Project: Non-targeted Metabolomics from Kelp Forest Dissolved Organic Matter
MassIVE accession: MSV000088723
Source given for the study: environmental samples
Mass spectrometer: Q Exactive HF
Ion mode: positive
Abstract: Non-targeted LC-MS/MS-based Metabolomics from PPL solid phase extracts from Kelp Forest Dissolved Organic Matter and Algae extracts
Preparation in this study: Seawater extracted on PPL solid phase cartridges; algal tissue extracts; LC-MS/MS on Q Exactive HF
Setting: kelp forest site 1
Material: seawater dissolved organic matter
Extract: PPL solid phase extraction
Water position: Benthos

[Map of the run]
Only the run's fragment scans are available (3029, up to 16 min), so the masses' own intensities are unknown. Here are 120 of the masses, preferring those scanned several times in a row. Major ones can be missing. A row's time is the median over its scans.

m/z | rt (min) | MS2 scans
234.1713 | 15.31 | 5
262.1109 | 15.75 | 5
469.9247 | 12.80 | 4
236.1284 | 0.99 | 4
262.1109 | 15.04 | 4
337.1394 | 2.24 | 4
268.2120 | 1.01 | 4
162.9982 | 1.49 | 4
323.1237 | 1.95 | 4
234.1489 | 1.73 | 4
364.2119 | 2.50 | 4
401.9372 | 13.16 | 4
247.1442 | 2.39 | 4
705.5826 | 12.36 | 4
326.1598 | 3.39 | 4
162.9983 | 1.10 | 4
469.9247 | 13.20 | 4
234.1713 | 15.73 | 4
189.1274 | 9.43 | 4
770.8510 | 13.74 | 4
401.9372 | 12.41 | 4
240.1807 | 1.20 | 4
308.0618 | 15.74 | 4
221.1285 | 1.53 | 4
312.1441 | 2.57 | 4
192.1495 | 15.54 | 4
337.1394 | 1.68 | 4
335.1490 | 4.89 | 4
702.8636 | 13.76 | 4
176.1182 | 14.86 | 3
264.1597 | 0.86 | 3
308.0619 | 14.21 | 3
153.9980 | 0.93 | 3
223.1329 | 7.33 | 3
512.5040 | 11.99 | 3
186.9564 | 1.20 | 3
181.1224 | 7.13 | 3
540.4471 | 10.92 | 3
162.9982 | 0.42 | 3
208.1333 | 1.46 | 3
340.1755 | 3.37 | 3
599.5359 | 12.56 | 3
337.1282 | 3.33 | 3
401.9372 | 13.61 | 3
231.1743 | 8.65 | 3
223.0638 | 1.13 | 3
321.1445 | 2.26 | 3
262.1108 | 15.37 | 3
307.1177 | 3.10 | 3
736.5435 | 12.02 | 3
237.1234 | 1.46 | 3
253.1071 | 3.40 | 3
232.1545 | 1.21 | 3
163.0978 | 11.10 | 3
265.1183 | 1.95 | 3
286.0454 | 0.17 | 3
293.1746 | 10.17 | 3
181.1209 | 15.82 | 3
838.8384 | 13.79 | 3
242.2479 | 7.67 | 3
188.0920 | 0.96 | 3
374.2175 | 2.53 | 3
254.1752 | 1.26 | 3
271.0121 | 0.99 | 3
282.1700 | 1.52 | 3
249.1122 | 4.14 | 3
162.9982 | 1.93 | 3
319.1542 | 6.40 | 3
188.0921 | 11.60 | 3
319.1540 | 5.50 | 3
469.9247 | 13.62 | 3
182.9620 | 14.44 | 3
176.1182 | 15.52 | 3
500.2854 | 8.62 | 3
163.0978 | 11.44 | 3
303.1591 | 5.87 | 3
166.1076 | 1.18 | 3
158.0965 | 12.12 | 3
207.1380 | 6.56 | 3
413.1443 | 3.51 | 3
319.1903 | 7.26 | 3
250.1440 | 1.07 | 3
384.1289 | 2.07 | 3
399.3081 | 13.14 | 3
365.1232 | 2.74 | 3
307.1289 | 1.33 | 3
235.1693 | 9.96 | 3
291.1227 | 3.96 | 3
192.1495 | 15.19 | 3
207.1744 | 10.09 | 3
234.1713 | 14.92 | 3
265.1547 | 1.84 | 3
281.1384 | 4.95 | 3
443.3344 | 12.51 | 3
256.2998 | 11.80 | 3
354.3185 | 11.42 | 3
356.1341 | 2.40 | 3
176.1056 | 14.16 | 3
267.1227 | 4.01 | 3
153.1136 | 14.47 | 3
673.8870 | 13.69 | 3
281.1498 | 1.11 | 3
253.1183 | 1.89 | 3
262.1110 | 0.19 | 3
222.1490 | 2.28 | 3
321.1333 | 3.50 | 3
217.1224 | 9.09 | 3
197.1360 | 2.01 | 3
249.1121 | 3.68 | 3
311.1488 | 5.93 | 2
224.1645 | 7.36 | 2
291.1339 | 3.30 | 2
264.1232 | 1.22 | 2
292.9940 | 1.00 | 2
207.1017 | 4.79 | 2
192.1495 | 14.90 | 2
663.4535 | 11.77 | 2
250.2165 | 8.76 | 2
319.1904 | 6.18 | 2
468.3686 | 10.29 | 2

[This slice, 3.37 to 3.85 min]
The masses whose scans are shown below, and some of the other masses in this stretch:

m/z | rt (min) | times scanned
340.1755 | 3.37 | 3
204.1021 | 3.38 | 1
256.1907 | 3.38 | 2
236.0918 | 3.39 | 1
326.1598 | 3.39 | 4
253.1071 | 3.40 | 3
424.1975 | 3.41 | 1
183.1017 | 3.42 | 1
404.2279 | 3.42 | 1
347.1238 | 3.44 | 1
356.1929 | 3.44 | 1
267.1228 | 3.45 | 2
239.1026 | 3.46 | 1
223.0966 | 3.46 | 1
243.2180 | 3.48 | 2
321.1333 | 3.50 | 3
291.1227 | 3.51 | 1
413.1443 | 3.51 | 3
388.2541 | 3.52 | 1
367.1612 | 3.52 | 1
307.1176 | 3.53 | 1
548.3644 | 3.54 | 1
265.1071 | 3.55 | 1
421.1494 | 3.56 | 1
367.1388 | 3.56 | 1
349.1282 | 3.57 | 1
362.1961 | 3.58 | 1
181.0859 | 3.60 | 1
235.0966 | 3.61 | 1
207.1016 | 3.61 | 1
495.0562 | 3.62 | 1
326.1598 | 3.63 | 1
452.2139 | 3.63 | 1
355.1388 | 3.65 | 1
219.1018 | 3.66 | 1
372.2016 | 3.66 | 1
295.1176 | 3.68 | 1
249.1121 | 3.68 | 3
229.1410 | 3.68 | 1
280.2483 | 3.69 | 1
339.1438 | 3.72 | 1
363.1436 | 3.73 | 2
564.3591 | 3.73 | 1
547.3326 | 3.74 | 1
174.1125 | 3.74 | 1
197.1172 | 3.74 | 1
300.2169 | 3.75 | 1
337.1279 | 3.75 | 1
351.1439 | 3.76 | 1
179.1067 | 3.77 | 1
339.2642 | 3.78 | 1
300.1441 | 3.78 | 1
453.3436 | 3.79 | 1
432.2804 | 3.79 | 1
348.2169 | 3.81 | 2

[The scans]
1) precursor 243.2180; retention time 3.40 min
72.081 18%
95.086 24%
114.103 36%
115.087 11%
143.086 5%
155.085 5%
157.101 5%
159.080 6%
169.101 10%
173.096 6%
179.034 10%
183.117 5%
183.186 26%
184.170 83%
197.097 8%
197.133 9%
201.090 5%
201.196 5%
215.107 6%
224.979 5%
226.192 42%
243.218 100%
Likely formula C12H26N4O ([M+H]+, ion C12H27N4O+).
Annotated peaks:
  m/z 243.218 C12H27N4O+ (precursor)
  m/z 226.192 C12H24N3O+ (loss of NH3)
  m/z 201.196 C11H25N2O+ (loss of CH2N2)
  m/z 184.170 C11H22NO+ (loss of CH5N3)
  m/z 183.186 C11H23N2+ (loss of CH4N2O)
  m/z 115.087 C5H11N2O+
  m/z 114.103 C5H12N3+
  m/z 95.086 C7H11+
  m/z 72.081 C4H10N+

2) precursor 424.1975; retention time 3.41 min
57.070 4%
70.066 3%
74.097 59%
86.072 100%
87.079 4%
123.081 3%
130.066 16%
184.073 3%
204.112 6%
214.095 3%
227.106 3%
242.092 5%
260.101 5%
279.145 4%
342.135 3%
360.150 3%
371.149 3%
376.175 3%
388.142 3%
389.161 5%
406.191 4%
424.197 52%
Fragments with one fitting formula: 130.066 C9H8N+, 86.072 C3H8N3+. No confident formula. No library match.

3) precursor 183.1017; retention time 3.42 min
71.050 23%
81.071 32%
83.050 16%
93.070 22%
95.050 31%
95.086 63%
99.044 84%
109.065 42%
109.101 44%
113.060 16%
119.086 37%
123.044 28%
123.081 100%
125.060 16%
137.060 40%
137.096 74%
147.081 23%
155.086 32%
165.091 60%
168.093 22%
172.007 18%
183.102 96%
The ion is C10H15O3+.
Annotated peaks:
  m/z 183.102 C10H15O3+ (precursor)
  m/z 165.091 C10H13O2+ (loss of H2O)
  m/z 147.081 C10H11O+ (loss of 2 H2O)
  m/z 137.096 C9H13O+ (loss of CH2O2)
  m/z 137.060 C8H9O2+ (loss of C2H6O)
  m/z 125.060 C7H9O2+ (loss of C3H6O)
  m/z 123.081 C8H11O+ (loss of C2H4O2)
  m/z 123.044 C7H7O2+ (loss of C3H8O)
  m/z 119.086 C9H11+ (loss of CH2O2 + H2O)
  m/z 113.060 C6H9O2+ (loss of C4H6O)
  m/z 109.101 C8H13+ (loss of C2H2O3)
  m/z 109.065 C7H9O+ (loss of C3H6O2)
  m/z 99.044 C5H7O2+ (loss of C5H8O)
  m/z 95.086 C7H11+ (loss of C3H4O3)
  m/z 95.050 C6H7O+ (loss of C4H8O2)
  m/z 93.070 C7H9+ (loss of C3H6O3)
  m/z 83.050 C5H7O+
  m/z 81.071 C6H9+
  m/z 71.050 C4H7O+

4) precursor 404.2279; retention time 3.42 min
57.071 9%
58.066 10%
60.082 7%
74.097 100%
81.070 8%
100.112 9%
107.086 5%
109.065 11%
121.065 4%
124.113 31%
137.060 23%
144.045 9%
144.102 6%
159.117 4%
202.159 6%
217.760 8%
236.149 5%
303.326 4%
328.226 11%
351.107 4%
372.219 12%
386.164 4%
Tentative formulas, best first: C19H34NO8+, score 0.72. Assuming C19H34NO8+: fragments: 236.149 C10H22NO5+, 202.159 C14H20N+, 159.117 C12H15+, 137.060 C8H9O2+, 121.065 C8H9O+, 109.065 C7H9O+, 107.086 C8H11+, 81.070 C6H9+, 57.071 C4H9+. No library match.

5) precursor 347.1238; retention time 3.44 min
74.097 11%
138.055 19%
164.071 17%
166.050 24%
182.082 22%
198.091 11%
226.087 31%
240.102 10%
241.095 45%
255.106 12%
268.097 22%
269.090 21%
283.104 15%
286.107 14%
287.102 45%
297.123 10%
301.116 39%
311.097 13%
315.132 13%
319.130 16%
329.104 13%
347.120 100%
Precursor loses CO to 319.130, C2H4O2 to 287.102. Fragments with one fitting formula: 166.050 C8H8NO3+, 138.055 C7H8NO2+, 74.097 C4H12N+. No confident formula. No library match.

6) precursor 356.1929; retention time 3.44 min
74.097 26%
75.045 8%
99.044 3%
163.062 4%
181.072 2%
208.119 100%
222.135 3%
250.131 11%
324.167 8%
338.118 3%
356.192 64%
Fragments with one fitting formula: 75.045 C3H7O2+, 74.097 C4H12N+. No confident formula. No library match.

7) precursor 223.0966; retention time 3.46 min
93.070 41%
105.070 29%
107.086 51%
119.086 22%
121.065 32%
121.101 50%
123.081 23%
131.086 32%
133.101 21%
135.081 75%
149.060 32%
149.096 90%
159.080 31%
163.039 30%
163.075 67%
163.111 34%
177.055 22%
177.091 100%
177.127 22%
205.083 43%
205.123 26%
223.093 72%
Precursor loses CH2O2 to 177.091, C2H4O2 to 163.075, CH2O2 + H2O to 159.080, C2H2O3 to 149.096. Fragments with one fitting formula: 149.096 C10H13O+, 135.081 C9H11O+, 131.086 C10H11+, 123.081 C8H11O+, 121.101 C9H13+, 121.065 C8H9O+, 119.086 C9H11+, 107.086 C8H11+, 105.070 C8H9+, 93.070 C7H9+. No confident formula. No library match.

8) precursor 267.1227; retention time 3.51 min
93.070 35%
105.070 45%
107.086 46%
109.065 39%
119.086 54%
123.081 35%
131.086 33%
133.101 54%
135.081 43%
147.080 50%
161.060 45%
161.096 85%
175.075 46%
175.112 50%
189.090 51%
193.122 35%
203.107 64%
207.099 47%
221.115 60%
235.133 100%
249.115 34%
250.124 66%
Likely formula C14H18O5 ([M+H]+, ion C14H19O5+).
Annotated peaks:
  m/z 203.107 C13H15O2+ (loss of CH2O2 + H2O)
  m/z 175.112 C12H15O+ (loss of C2H4O4)
  m/z 175.075 C11H11O2+ (loss of C3H8O3)
  m/z 161.096 C11H13O+
  m/z 161.060 C10H9O2+
  m/z 147.080 C10H11O+
  m/z 135.081 C9H11O+
  m/z 133.101 C10H13+
  m/z 131.086 C10H11+
  m/z 123.081 C8H11O+
  m/z 119.086 C9H11+
  m/z 109.065 C7H9O+
  m/z 107.086 C8H11+
  m/z 105.070 C8H9+
  m/z 93.070 C7H9+

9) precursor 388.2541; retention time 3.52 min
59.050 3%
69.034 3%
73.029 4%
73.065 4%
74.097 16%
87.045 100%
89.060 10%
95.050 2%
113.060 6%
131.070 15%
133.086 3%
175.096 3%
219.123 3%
Tentatively Octaethylene glycol, OCCOCCOCCOCCOCCOCCOCCOCCO (C16H34O9, [M+NH4]+).
Structure candidates for C16H34O9 [M+NH4]+, most likely first:
  0.65 Octaethylene glycol, OCCOCCOCCOCCOCCOCCOCCOCCO
  0.35 other
Annotated peaks:
  m/z 131.070 C6H11O3+
  m/z 113.060 C6H9O2+
  m/z 89.060 C4H9O2+
  m/z 87.045 C4H7O2+

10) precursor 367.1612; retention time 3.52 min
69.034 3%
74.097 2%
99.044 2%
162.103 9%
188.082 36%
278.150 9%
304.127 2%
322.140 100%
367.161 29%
Ion formula probably C16H23N4O6+.
Annotated peaks:
  m/z 367.161 C16H23N4O6+ (precursor)
  m/z 322.140 C15H20N3O5+ (loss of CH3NO)
  m/z 278.150 C14H20N3O3+ (loss of C2H3NO3)
  m/z 188.082 C10H10N3O+
  m/z 162.103 C9H12N3+

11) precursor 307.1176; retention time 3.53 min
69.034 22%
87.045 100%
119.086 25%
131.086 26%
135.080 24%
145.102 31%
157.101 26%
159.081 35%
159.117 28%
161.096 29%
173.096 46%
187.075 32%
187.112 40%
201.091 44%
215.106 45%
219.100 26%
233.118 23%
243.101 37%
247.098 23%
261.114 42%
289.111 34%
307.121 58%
Precursor loses CH2O2 to 261.114, CH2O2 + H2O to 243.101, C2H2O3 to 233.118, C6H8O6 to 131.086. Fragments with one fitting formula: 159.117 C12H15+, 159.081 C11H11O+, 157.101 C12H13+, 145.102 C11H13+, 135.080 C9H11O+, 131.086 C10H11+, 119.086 C9H11+, 87.045 C4H7O2+, 69.034 C4H5O+. No confident formula. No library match.

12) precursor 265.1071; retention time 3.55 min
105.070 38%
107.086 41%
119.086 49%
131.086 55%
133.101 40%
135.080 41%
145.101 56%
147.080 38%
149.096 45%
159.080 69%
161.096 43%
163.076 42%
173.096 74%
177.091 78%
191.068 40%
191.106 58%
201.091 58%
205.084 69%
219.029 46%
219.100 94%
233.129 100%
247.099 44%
Precursor loses CH2O2 + H2O to 201.091, C2H2O3 to 191.106. Fragments with one fitting formula: 173.096 C12H13O+, 159.080 C11H11O+, 149.096 C10H13O+, 135.080 C9H11O+, 133.101 C10H13+, 131.086 C10H11+, 119.086 C9H11+, 107.086 C8H11+, 105.070 C8H9+. No confident formula. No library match.

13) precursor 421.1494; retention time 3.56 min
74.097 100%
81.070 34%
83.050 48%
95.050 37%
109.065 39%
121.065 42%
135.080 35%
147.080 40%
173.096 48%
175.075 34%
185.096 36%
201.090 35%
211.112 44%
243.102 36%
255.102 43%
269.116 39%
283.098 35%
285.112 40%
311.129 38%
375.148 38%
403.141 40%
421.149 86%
Ion formula probably C21H25O9+.
Annotated peaks:
  m/z 421.149 C21H25O9+ (precursor)
  m/z 311.129 C19H19O4+
  m/z 285.112 C17H17O4+
  m/z 283.098 C17H15O4+
  m/z 255.102 C16H15O3+
  m/z 243.102 C15H15O3+
  m/z 211.112 C15H15O+
  m/z 185.096 C13H13O+
  m/z 175.075 C11H11O2+
  m/z 173.096 C12H13O+
  m/z 147.080 C10H11O+
  m/z 135.080 C9H11O+
  m/z 121.065 C8H9O+
  m/z 109.065 C7H9O+
  m/z 95.050 C6H7O+
  m/z 83.050 C5H7O+
  m/z 81.070 C6H9+

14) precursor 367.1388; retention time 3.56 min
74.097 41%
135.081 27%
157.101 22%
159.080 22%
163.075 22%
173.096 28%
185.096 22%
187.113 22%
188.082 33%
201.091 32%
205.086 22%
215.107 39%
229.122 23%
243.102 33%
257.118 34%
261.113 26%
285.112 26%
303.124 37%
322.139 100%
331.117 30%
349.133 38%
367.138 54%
Likely formula C18H22O8 ([M+H]+, ion C18H23O8+).
Annotated peaks:
  m/z 367.138 C18H23O8+ (precursor)
  m/z 303.124 C17H19O5+ (loss of CH2O2 + H2O)
  m/z 285.112 C17H17O4+
  m/z 261.113 C15H17O4+
  m/z 257.118 C16H17O3+
  m/z 243.102 C15H15O3+
  m/z 215.107 C14H15O2+
  m/z 205.086 C12H13O3+
  m/z 201.091 C13H13O2+
  m/z 187.113 C13H15O+
  m/z 185.096 C13H13O+
  m/z 173.096 C12H13O+
  m/z 163.075 C10H11O2+
  m/z 159.080 C11H11O+
  m/z 157.101 C12H13+
  m/z 135.081 C9H11O+

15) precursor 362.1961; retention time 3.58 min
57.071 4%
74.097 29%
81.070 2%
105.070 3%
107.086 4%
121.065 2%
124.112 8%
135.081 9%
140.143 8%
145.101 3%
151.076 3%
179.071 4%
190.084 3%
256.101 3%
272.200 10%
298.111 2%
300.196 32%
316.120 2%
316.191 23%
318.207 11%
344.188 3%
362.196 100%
Likely formula C20H27NO5 ([M+H]+, ion C20H28NO5+).
Annotated peaks:
  m/z 362.196 C20H28NO5+ (precursor)
  m/z 318.207 C19H28NO3+ (loss of CO2)
  m/z 316.191 C19H26NO3+ (loss of CH2O2)
  m/z 300.196 C19H26NO2+ (loss of CH2O3)
  m/z 179.071 C10H11O3+
  m/z 151.076 C9H11O2+
  m/z 145.101 C11H13+
  m/z 140.143 C9H18N+
  m/z 135.081 C9H11O+
  m/z 124.112 C8H14N+
  m/z 121.065 C8H9O+
  m/z 107.086 C8H11+
  m/z 105.070 C8H9+
  m/z 81.070 C6H9+
  m/z 74.097 C4H12N+
  m/z 57.071 C4H9+

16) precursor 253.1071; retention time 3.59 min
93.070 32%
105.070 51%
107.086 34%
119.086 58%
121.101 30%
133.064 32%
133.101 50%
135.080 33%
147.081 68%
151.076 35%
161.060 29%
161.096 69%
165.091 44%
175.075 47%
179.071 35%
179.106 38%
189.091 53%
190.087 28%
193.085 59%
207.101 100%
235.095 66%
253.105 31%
The ion is C13H17O5+.
Annotated peaks:
  m/z 253.105 C13H17O5+ (precursor)
  m/z 189.091 C12H13O2+ (loss of CH2O2 + H2O)
  m/z 179.106 C11H15O2+ (loss of C2H2O3)
  m/z 179.071 C10H11O3+ (loss of C3H6O2)
  m/z 175.075 C11H11O2+ (loss of C2H6O3)
  m/z 165.091 C10H13O2+ (loss of C3H4O3)
  m/z 161.096 C11H13O+ (loss of C2H4O4)
  m/z 161.060 C10H9O2+ (loss of C3H8O3)
  m/z 151.076 C9H11O2+
  m/z 147.081 C10H11O+
  m/z 135.080 C9H11O+
  m/z 133.101 C10H13+
  m/z 133.064 C9H9O+
  m/z 121.101 C9H13+
  m/z 119.086 C9H11+
  m/z 107.086 C8H11+
  m/z 105.070 C8H9+
  m/z 93.070 C7H9+

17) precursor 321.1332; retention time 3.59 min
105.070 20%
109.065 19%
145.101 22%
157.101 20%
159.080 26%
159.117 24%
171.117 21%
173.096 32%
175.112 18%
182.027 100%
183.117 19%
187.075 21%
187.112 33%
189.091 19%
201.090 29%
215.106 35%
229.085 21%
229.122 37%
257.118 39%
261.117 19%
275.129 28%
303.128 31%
Precursor loses CH2O2 to 275.129, CH2O2 + H2O to 257.118, C6H10O5 to 159.080, C6H8O6 to 145.101. Fragments with one fitting formula: 171.117 C13H15+, 159.080 C11H11O+, 145.101 C11H13+, 109.065 C7H9O+, 105.070 C8H9+. No confident formula. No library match.

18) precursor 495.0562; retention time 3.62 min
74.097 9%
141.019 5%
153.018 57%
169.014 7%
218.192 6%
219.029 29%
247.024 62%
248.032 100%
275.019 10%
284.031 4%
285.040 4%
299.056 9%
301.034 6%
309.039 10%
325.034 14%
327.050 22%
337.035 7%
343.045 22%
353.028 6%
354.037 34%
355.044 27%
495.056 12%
The ion is C24H15O12+.
Annotated peaks:
  m/z 495.056 C24H15O12+ (precursor)
  m/z 354.037 C18H10O8+•
  m/z 343.045 C17H11O8+
  m/z 327.050 C17H11O7+
  m/z 301.034 C15H9O7+
  m/z 299.056 C16H11O6+
  m/z 285.040 C15H9O6+
  m/z 275.019 C13H7O7+
  m/z 248.032 C12H8O6+•
  m/z 247.024 C12H7O6+
  m/z 219.029 C11H7O5+
  m/z 169.014 C7H5O5+
  m/z 153.018 C7H5O4+
  m/z 141.019 C6H5O4+

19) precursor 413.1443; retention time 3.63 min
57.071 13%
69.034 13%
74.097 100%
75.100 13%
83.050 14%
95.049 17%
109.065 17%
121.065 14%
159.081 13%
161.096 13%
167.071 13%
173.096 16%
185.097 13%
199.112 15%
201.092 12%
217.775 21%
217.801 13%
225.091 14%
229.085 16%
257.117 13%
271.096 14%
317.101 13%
Ion formula probably C19H25O10+.
Annotated peaks:
  m/z 257.117 C16H17O3+
  m/z 225.091 C15H13O2+
  m/z 201.092 C13H13O2+
  m/z 199.112 C14H15O+
  m/z 185.097 C13H13O+
  m/z 173.096 C12H13O+
  m/z 167.071 C9H11O3+
  m/z 161.096 C11H13O+
  m/z 159.081 C11H11O+
  m/z 121.065 C8H9O+
  m/z 109.065 C7H9O+
  m/z 95.049 C6H7O+
  m/z 83.050 C5H7O+
  m/z 69.034 C4H5O+
  m/z 57.071 C4H9+

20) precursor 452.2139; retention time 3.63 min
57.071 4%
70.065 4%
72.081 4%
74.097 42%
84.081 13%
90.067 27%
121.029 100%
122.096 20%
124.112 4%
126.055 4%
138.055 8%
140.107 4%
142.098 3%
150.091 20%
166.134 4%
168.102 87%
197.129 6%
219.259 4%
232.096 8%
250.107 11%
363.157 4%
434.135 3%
Fragments with one fitting formula: 138.055 C7H8NO2+, 122.096 C8H12N+, 84.081 C5H10N+, 74.097 C4H12N+. No confident formula. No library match.

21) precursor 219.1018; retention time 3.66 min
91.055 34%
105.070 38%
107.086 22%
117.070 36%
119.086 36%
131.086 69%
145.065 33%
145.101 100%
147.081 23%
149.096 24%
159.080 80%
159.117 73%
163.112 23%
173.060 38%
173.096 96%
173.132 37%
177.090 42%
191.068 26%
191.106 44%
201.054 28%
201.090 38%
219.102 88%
The ion is C13H15O3+.
Annotated peaks:
  m/z 219.102 C13H15O3+ (precursor)
  m/z 173.096 C12H13O+ (loss of CH2O2)
  m/z 173.060 C11H9O2+ (loss of C2H6O)
  m/z 163.112 C11H15O+ (loss of C2O2)
  m/z 159.080 C11H11O+ (loss of C2H4O2)
  m/z 149.096 C10H13O+ (loss of C3H2O2)
  m/z 147.081 C10H11O+ (loss of C3H4O2)
  m/z 145.101 C11H13+ (loss of C2H2O3)
  m/z 145.065 C10H9O+ (loss of C3H6O2)
  m/z 131.086 C10H11+ (loss of C3H4O3)
  m/z 119.086 C9H11+
  m/z 117.070 C9H9+
  m/z 107.086 C8H11+
  m/z 105.070 C8H9+
  m/z 91.055 C7H7+

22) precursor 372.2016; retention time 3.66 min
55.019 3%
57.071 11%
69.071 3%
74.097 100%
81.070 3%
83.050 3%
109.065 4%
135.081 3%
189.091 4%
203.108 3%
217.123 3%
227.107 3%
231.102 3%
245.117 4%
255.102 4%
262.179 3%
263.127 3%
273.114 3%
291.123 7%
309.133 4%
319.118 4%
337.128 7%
Likely formula C18H29NO7 ([M+H]+, ion C18H30NO7+). This scan alone may not settle the call.
Annotated peaks:
  m/z 309.133 C16H21O6+
  m/z 291.123 C16H19O5+
  m/z 245.117 C15H17O3+
  m/z 109.065 C7H9O+
  m/z 74.097 C4H12N+
  m/z 57.071 C4H9+

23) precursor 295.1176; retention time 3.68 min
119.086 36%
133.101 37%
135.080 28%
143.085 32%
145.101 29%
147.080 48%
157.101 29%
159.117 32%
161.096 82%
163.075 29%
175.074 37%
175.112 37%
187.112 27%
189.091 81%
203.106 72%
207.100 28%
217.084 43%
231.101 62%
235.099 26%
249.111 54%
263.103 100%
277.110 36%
Likely formula C15H18O6 ([M+H]+, ion C15H19O6+).
Annotated peaks:
  m/z 231.101 C14H15O3+ (loss of CH2O2 + H2O)
  m/z 189.091 C12H13O2+
  m/z 187.112 C13H15O+
  m/z 175.112 C12H15O+
  m/z 161.096 C11H13O+
  m/z 159.117 C12H15+
  m/z 157.101 C12H13+
  m/z 147.080 C10H11O+
  m/z 145.101 C11H13+
  m/z 143.085 C11H11+
  m/z 135.080 C9H11O+
  m/z 133.101 C10H13+
  m/z 119.086 C9H11+

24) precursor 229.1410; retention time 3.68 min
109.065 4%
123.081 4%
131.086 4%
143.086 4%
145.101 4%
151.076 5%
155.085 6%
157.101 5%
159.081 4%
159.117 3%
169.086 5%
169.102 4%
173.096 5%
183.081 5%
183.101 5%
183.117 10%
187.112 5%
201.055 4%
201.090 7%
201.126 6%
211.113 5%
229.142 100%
The ion is C10H22NaO4+. This ion alone may not settle the call.

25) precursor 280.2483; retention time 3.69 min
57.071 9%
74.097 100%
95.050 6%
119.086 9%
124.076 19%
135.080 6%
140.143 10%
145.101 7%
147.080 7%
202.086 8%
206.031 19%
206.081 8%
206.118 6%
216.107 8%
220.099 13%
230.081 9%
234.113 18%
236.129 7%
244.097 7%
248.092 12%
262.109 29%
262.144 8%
Fragments with one fitting formula: 74.097 C4H12N+. No confident formula. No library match.

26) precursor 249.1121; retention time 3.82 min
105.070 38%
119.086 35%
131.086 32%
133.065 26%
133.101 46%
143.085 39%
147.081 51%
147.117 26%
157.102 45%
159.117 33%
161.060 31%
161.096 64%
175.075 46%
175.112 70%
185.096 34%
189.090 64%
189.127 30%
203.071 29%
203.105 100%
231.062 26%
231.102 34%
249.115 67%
Precursor loses H2O to 231.102, C2H4O2 to 189.090, CH2O2 + H2O to 185.096, C2H2O3 to 175.112. Fragments with one fitting formula: 159.117 C12H15+, 157.102 C12H13+, 147.117 C11H15+, 143.085 C11H11+, 133.101 C10H13+, 133.065 C9H9O+, 131.086 C10H11+, 119.086 C9H11+, 105.070 C8H9+. No confident formula. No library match.

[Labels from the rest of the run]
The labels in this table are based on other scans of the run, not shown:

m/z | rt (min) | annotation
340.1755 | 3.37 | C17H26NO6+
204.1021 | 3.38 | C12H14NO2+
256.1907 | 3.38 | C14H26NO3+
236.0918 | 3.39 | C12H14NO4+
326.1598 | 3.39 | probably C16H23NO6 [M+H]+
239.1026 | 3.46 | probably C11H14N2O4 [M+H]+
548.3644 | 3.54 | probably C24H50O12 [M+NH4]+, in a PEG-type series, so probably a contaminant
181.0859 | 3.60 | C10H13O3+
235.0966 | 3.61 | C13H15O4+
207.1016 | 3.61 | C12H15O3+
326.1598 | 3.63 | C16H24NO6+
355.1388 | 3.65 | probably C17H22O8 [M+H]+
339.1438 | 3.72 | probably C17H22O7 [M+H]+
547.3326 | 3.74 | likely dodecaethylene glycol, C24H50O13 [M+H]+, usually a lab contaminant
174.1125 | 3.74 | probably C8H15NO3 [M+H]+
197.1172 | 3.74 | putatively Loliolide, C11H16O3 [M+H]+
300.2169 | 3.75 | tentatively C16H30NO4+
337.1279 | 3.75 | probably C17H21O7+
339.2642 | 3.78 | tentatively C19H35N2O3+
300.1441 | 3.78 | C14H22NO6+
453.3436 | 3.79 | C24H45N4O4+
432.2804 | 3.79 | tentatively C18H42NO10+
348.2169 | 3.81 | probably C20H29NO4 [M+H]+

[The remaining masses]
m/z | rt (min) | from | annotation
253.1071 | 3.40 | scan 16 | C13H17O5+
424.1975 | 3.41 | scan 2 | no label
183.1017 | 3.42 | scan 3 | C10H15O3+
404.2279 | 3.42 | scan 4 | no label
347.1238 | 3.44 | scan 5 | no label
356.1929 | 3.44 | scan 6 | no label
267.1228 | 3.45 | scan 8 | probably C14H18O5 [M+H]+
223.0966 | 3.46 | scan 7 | no label
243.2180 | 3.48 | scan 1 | probably C12H26N4O [M+H]+
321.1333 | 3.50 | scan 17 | no label
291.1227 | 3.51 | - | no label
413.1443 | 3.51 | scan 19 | tentatively C19H25O10+
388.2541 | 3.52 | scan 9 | tentatively Octaethylene glycol, C16H34O9 [M+NH4]+, usually a lab contaminant
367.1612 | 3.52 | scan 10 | tentatively C16H23N4O6+
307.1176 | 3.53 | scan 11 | no label
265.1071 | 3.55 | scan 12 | no label
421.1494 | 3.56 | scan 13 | tentatively C21H25O9+
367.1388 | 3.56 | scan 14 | probably C18H22O8 [M+H]+
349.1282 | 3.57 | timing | probably [M+H-H2O]+ of the molecule that gives 367.1388 (C18H22O8)
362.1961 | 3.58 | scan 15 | probably C20H27NO5 [M+H]+
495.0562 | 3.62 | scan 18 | C24H15O12+
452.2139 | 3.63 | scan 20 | no label
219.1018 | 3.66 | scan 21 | C13H15O3+
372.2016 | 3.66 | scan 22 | probably C18H29NO7 [M+H]+
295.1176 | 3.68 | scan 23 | probably C15H18O6 [M+H]+
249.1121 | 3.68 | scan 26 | no label
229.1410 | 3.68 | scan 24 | probably C10H22NaO4+
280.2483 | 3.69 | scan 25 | no label
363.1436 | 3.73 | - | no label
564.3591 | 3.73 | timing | probably [M+NH4]+ of the molecule that gives 547.3326 (likely dodecaethylene glycol), usually a lab contaminant
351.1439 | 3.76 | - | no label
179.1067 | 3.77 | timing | probably [M+H-H2O]+ of the molecule that gives 197.1172 (putatively Loliolide)

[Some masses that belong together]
- At 3.56 min, 2 masses probably come from one molecule, C18H22O8: 367.1388 [M+H]+ and 349.1282 [M+H-H2O]+.
- At 3.74 min, 2 masses probably come from one molecule, likely dodecaethylene glycol (C24H50O13), usually a lab contaminant: 547.3326 [M+H]+ and 564.3591 [M+NH4]+.
- At 3.74 min, 2 masses probably come from one molecule, putatively Loliolide (C11H16O3): 197.1172 [M+H]+ and 179.1067 [M+H-H2O]+.